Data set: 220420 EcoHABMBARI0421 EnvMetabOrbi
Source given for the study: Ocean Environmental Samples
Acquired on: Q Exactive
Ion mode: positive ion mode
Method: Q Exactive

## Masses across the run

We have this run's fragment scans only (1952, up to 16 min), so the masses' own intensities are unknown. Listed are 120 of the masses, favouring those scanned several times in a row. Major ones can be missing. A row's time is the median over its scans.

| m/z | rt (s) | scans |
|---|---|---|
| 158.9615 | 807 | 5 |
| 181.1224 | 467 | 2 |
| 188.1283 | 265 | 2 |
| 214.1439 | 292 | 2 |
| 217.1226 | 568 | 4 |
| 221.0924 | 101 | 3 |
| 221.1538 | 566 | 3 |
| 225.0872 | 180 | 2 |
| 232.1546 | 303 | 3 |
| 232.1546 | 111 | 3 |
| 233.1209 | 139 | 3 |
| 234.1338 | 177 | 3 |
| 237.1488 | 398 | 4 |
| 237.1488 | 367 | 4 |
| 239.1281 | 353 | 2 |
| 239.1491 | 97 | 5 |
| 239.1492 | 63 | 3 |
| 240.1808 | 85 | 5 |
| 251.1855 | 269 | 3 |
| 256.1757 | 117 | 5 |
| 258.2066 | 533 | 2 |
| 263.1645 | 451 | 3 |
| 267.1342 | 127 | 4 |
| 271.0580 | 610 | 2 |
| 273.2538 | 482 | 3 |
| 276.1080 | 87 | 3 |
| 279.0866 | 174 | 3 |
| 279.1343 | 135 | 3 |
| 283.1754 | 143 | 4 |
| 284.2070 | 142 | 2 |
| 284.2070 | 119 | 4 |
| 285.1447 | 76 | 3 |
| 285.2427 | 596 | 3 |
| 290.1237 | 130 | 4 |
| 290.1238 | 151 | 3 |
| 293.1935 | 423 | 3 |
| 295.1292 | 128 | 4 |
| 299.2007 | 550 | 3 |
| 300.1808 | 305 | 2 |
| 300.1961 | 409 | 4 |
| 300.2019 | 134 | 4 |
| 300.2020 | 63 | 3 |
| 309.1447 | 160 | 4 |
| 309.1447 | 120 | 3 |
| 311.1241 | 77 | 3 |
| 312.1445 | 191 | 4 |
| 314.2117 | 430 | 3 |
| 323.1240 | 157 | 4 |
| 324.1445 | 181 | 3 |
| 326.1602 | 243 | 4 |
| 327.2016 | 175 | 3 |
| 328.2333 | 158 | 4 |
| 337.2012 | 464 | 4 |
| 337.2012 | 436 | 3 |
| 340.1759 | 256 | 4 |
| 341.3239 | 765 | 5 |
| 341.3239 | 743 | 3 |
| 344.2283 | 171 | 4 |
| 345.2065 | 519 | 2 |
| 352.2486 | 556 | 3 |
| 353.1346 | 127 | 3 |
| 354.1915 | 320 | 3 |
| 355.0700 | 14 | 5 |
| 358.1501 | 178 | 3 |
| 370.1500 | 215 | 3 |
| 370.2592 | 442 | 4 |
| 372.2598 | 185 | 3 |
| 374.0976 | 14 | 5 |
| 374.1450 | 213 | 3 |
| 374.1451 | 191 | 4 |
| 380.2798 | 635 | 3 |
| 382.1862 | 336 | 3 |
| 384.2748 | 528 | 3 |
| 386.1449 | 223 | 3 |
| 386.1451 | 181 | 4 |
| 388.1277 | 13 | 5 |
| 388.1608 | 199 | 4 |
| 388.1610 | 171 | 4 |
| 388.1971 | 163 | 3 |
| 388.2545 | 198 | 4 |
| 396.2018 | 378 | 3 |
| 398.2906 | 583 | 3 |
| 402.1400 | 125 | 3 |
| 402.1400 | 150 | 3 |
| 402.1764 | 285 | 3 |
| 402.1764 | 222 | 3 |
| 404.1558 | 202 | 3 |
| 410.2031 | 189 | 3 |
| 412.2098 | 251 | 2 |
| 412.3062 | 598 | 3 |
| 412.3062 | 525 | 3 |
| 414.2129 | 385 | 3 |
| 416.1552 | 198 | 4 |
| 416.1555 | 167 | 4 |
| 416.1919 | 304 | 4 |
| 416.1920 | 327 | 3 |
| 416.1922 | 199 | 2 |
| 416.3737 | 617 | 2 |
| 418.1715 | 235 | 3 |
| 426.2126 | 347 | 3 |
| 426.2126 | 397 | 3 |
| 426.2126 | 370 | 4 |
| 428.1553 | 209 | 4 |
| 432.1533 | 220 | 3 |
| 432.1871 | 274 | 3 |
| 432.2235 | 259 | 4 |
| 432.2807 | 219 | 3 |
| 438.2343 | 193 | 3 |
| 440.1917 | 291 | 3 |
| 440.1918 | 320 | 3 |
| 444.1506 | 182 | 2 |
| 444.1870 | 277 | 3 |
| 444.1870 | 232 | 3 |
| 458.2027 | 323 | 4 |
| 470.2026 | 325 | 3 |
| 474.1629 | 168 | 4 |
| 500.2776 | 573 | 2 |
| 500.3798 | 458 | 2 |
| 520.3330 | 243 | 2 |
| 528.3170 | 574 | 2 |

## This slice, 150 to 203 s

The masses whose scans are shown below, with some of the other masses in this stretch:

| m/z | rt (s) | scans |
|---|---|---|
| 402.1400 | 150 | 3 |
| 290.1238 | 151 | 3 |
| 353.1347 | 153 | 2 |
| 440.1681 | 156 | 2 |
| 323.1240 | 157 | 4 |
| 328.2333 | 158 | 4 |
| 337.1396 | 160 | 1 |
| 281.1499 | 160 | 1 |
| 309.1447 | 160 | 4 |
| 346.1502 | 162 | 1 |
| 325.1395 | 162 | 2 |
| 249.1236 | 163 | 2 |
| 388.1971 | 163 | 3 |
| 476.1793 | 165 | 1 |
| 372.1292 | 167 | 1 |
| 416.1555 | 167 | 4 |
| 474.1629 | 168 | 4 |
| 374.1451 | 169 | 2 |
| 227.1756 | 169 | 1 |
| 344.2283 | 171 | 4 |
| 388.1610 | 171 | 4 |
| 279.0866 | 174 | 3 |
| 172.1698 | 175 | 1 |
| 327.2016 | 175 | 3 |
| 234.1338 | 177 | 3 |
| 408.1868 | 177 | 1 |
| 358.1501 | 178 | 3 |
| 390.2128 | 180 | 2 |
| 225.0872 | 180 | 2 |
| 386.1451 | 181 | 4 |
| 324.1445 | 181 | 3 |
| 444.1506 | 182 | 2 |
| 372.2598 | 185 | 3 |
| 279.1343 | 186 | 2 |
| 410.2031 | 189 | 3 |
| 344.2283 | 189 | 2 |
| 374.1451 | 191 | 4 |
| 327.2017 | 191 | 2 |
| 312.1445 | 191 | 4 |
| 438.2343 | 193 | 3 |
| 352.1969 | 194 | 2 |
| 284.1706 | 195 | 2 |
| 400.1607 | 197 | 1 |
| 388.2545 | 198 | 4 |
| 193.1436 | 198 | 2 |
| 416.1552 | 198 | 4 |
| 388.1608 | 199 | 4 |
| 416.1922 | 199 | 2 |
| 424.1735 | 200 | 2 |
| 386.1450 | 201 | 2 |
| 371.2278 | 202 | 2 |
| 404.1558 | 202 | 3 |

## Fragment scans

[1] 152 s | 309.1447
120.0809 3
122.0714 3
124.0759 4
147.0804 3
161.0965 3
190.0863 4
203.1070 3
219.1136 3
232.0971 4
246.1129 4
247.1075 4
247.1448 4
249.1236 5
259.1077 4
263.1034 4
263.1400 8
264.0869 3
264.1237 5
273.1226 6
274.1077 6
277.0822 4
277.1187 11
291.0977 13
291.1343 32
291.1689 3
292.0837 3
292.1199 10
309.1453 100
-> Composition C15H21N2O5+; not identified further. (p = 1.00)

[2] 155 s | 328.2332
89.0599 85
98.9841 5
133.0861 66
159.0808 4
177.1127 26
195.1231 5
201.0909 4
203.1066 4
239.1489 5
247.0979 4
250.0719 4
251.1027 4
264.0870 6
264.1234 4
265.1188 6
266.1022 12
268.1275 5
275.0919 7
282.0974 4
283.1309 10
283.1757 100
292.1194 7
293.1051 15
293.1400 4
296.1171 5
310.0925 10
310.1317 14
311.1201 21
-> Likely formula C14H30O7 ([M+NH4]+, ion C14H34NO7+). (p = 0.96) Class: Organooxygen compounds.

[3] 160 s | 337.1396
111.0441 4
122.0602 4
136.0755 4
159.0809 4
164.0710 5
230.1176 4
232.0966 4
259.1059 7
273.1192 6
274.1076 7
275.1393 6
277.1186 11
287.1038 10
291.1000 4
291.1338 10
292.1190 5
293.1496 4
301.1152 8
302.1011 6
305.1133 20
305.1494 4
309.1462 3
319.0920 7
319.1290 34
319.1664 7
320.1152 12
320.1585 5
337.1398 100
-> Composition C16H21N2O6+; not identified further. (p = 0.99)

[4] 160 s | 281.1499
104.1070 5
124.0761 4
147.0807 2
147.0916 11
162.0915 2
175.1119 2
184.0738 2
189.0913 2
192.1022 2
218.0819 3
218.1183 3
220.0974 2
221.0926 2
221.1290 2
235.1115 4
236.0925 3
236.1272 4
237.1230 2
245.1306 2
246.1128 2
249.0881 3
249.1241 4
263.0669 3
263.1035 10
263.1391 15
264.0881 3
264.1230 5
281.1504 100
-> Composition C14H21N2O4+; not identified further. (p = 0.91)

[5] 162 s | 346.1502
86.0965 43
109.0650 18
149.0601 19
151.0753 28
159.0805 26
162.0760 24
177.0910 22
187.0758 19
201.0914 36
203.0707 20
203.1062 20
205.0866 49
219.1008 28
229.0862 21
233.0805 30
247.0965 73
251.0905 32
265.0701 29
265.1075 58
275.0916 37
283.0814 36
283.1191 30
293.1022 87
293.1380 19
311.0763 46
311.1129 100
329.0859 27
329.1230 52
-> Composition C15H24NO8+; not identified further. (p = 1.00)

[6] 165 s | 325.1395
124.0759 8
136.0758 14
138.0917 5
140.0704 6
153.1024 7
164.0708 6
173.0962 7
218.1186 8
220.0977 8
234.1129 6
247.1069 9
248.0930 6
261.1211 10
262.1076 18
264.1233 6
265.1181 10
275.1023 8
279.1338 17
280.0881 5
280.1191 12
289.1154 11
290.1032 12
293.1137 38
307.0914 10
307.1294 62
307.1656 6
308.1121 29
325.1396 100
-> Composition C15H21N2O6+; not identified further. (p = 0.99)

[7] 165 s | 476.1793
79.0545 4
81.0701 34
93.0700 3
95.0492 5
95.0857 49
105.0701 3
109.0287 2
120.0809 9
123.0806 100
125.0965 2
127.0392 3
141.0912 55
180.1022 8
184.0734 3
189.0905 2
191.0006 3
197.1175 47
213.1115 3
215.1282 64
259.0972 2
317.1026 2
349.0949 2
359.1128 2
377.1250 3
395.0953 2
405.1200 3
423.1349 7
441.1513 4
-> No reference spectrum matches. Ranked ion formulas (unconfirmed): C24H27N3NaO6+ 0.18. Fragments with one fitting formula: 141.0912 C8H13O2+, 123.0806 C8H11O+, 120.0809 C8H10N+, 95.0857 C7H11+, 81.0701 C6H9+.

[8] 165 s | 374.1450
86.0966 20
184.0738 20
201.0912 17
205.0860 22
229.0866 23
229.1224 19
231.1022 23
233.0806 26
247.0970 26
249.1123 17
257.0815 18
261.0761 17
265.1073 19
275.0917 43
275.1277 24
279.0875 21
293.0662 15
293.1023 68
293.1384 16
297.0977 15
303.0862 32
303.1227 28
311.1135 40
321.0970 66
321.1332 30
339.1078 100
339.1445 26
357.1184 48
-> Composition C16H24NO9+; not identified further. (p = 1.00)

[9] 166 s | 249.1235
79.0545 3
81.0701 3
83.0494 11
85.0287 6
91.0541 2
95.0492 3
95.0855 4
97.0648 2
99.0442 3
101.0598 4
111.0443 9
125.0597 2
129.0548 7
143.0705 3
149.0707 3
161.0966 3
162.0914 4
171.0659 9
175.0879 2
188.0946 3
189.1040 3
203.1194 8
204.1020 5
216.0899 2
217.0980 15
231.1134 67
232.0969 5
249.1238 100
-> Composition C13H17N2O3+; not identified further. (p = 0.99)

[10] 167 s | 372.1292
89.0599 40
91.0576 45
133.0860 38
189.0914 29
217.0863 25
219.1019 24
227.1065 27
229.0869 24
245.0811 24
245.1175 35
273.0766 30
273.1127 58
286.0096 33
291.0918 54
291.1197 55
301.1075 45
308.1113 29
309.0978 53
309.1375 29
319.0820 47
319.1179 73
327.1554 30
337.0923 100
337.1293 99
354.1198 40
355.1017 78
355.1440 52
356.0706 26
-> Composition C16H22NO9+; not identified further. (p = 1.00)

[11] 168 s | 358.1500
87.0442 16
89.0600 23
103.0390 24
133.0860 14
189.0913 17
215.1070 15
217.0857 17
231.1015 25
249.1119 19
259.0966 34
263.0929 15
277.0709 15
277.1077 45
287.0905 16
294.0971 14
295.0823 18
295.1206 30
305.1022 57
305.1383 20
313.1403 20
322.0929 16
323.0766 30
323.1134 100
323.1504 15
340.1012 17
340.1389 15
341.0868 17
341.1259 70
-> Likely formula C16H20O8 ([M+NH4]+, ion C16H24NO8+). (p = 0.97)

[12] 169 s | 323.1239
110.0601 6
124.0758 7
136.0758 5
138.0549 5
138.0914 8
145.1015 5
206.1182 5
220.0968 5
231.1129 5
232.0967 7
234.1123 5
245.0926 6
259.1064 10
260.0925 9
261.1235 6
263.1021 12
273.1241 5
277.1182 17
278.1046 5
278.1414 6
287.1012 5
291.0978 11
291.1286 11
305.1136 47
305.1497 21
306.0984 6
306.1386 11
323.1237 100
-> Composition C15H19N2O6+; not identified further. (p = 0.99)

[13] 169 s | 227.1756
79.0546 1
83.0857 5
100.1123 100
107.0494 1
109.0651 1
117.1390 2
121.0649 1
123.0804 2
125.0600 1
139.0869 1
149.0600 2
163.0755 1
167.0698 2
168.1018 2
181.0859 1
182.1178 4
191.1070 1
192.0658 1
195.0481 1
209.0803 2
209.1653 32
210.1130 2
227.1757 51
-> Composition C12H23N2O2+; not identified further. (p = 1.00)

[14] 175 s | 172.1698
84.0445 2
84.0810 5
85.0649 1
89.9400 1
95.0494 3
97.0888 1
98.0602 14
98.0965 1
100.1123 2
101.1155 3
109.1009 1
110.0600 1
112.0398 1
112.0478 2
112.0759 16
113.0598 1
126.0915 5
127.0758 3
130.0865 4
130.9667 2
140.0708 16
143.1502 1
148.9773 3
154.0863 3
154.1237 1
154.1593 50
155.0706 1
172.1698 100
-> Likely formula C10H21NO ([M+H]+, ion C10H22NO+). (p = 0.84)

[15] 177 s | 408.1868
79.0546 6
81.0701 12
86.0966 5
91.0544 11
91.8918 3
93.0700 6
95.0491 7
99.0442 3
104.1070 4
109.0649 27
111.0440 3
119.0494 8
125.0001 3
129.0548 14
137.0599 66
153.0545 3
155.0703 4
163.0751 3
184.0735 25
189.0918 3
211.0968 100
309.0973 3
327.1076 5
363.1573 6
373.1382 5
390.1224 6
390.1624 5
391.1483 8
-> Ion formula probably C17H30NO10+. (p = 0.54)

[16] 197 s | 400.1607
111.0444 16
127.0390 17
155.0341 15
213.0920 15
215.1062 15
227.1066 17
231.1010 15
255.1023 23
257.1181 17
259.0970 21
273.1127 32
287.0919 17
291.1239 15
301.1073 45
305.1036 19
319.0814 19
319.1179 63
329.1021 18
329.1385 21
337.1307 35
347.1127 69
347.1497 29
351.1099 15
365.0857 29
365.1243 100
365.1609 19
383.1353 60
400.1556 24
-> Likely formula C18H22O9 ([M+NH4]+, ion C18H26NO9+). (p = 0.96)

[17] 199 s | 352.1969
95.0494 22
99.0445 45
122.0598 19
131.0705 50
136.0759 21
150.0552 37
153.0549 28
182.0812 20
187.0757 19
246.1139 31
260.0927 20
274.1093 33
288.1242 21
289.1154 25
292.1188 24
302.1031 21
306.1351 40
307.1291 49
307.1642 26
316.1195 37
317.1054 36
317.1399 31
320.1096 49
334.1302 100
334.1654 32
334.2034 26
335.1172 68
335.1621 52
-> Composition C15H30NO8+; not identified further. A better scan would help confirm this.

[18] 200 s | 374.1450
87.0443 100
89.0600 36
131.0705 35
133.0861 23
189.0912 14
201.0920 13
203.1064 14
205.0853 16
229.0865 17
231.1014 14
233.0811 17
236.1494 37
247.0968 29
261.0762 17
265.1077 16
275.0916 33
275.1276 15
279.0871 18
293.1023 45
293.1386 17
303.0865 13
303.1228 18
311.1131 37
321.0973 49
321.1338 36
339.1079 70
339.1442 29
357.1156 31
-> Composition C16H24NO9+; not identified further. (p = 0.99)

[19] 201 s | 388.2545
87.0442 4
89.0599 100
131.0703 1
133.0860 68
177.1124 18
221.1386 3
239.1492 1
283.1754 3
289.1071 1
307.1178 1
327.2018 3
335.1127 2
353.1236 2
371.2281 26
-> Octaethylene glycol, OCCOCCOCCOCCOCCOCCOCCOCCO; C16H34O9, [M+NH4]+. No standard was run. (p = 0.91). Class: Organooxygen compounds.
Structure candidates for C16H34O9 [M+NH4]+, most likely first: Octaethylene glycol, OCCOCCOCCOCCOCCOCCOCCOCCO 0.91; other 0.09

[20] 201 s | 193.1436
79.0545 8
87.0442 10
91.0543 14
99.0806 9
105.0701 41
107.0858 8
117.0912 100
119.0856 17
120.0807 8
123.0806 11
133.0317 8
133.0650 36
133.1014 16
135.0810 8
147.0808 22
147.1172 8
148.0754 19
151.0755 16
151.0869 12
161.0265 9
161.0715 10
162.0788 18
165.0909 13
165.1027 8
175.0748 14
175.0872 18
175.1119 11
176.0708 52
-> Likely formula C9H20O4 ([M+H]+, ion C9H21O4+).

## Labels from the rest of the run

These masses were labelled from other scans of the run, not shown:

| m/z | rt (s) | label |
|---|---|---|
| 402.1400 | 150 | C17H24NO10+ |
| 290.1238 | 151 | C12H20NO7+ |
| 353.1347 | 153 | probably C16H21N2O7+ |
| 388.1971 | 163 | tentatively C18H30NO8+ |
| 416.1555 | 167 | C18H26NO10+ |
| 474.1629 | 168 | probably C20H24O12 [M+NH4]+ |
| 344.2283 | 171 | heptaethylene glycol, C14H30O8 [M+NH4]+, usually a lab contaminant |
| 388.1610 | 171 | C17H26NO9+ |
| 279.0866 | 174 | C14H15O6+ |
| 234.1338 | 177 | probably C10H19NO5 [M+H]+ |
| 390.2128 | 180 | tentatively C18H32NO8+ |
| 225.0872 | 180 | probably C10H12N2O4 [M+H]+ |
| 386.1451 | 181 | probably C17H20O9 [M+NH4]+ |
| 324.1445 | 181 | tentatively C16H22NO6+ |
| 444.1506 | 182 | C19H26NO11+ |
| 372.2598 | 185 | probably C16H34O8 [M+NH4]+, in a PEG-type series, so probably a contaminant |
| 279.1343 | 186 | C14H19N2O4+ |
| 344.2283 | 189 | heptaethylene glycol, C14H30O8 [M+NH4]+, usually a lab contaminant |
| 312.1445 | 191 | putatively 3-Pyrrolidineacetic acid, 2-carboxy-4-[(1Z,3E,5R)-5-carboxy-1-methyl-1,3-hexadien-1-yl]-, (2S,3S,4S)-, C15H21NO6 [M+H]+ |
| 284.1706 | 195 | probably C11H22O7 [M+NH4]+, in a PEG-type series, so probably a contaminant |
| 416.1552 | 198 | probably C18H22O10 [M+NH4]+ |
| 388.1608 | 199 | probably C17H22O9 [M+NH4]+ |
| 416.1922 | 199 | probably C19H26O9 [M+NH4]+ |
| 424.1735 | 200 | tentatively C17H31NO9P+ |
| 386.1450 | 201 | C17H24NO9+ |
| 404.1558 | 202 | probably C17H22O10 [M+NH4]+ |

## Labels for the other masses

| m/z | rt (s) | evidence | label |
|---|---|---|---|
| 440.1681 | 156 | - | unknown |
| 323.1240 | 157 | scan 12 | C15H19N2O6+ |
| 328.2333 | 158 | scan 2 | probably C14H30O7 [M+NH4]+, in a PEG-type series, so probably a contaminant |
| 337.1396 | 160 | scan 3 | C16H21N2O6+ |
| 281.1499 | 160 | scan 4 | C14H21N2O4+ |
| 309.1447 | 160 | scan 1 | C15H21N2O5+ |
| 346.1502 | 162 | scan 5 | C15H24NO8+ |
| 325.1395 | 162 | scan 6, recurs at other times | C15H21N2O6+ (perhaps background, or a peak's tail) |
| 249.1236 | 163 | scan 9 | C13H17N2O3+ |
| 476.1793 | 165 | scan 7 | unknown |
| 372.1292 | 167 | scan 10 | C16H22NO9+ |
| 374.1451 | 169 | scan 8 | C16H24NO9+ |
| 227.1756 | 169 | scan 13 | C12H23N2O2+ |
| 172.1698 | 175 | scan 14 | probably C10H21NO [M+H]+ |
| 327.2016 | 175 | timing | probably [M+H]+ of the molecule that gives 344.2283 (heptaethylene glycol), usually a lab contaminant |
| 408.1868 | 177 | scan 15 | tentatively C17H30NO10+ |
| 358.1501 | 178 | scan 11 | probably C16H20O8 [M+NH4]+ |
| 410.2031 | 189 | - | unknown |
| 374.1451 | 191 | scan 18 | C16H24NO9+ |
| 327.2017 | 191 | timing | probably [M+H]+ of the molecule that gives 344.2283 (heptaethylene glycol), usually a lab contaminant |
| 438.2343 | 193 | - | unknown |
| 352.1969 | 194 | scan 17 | probably C15H30NO8+ |
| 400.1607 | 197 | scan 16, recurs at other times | probably C18H22O9 [M+NH4]+ (perhaps background, or a peak's tail) |
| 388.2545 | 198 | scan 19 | Octaethylene glycol, C16H34O9 [M+NH4]+, usually a lab contaminant |
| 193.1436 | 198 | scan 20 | probably C9H20O4 [M+H]+ |
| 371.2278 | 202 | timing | probably [M+H]+ of the molecule that gives 388.2545 (Octaethylene glycol), usually a lab contaminant |

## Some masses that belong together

- At 171 s, 2 masses probably come from one molecule, heptaethylene glycol (C14H30O8), usually a lab contaminant: 344.2283 [M+NH4]+ and 327.2016 [M+H]+.
- At 189 s, 2 masses probably come from one molecule, heptaethylene glycol (C14H30O8), usually a lab contaminant: 344.2283 [M+NH4]+ and 327.2017 [M+H]+.
- At 198 s, 2 masses probably come from one molecule, Octaethylene glycol (C16H34O9), usually a lab contaminant: 388.2545 [M+NH4]+ and 371.2278 [M+H]+.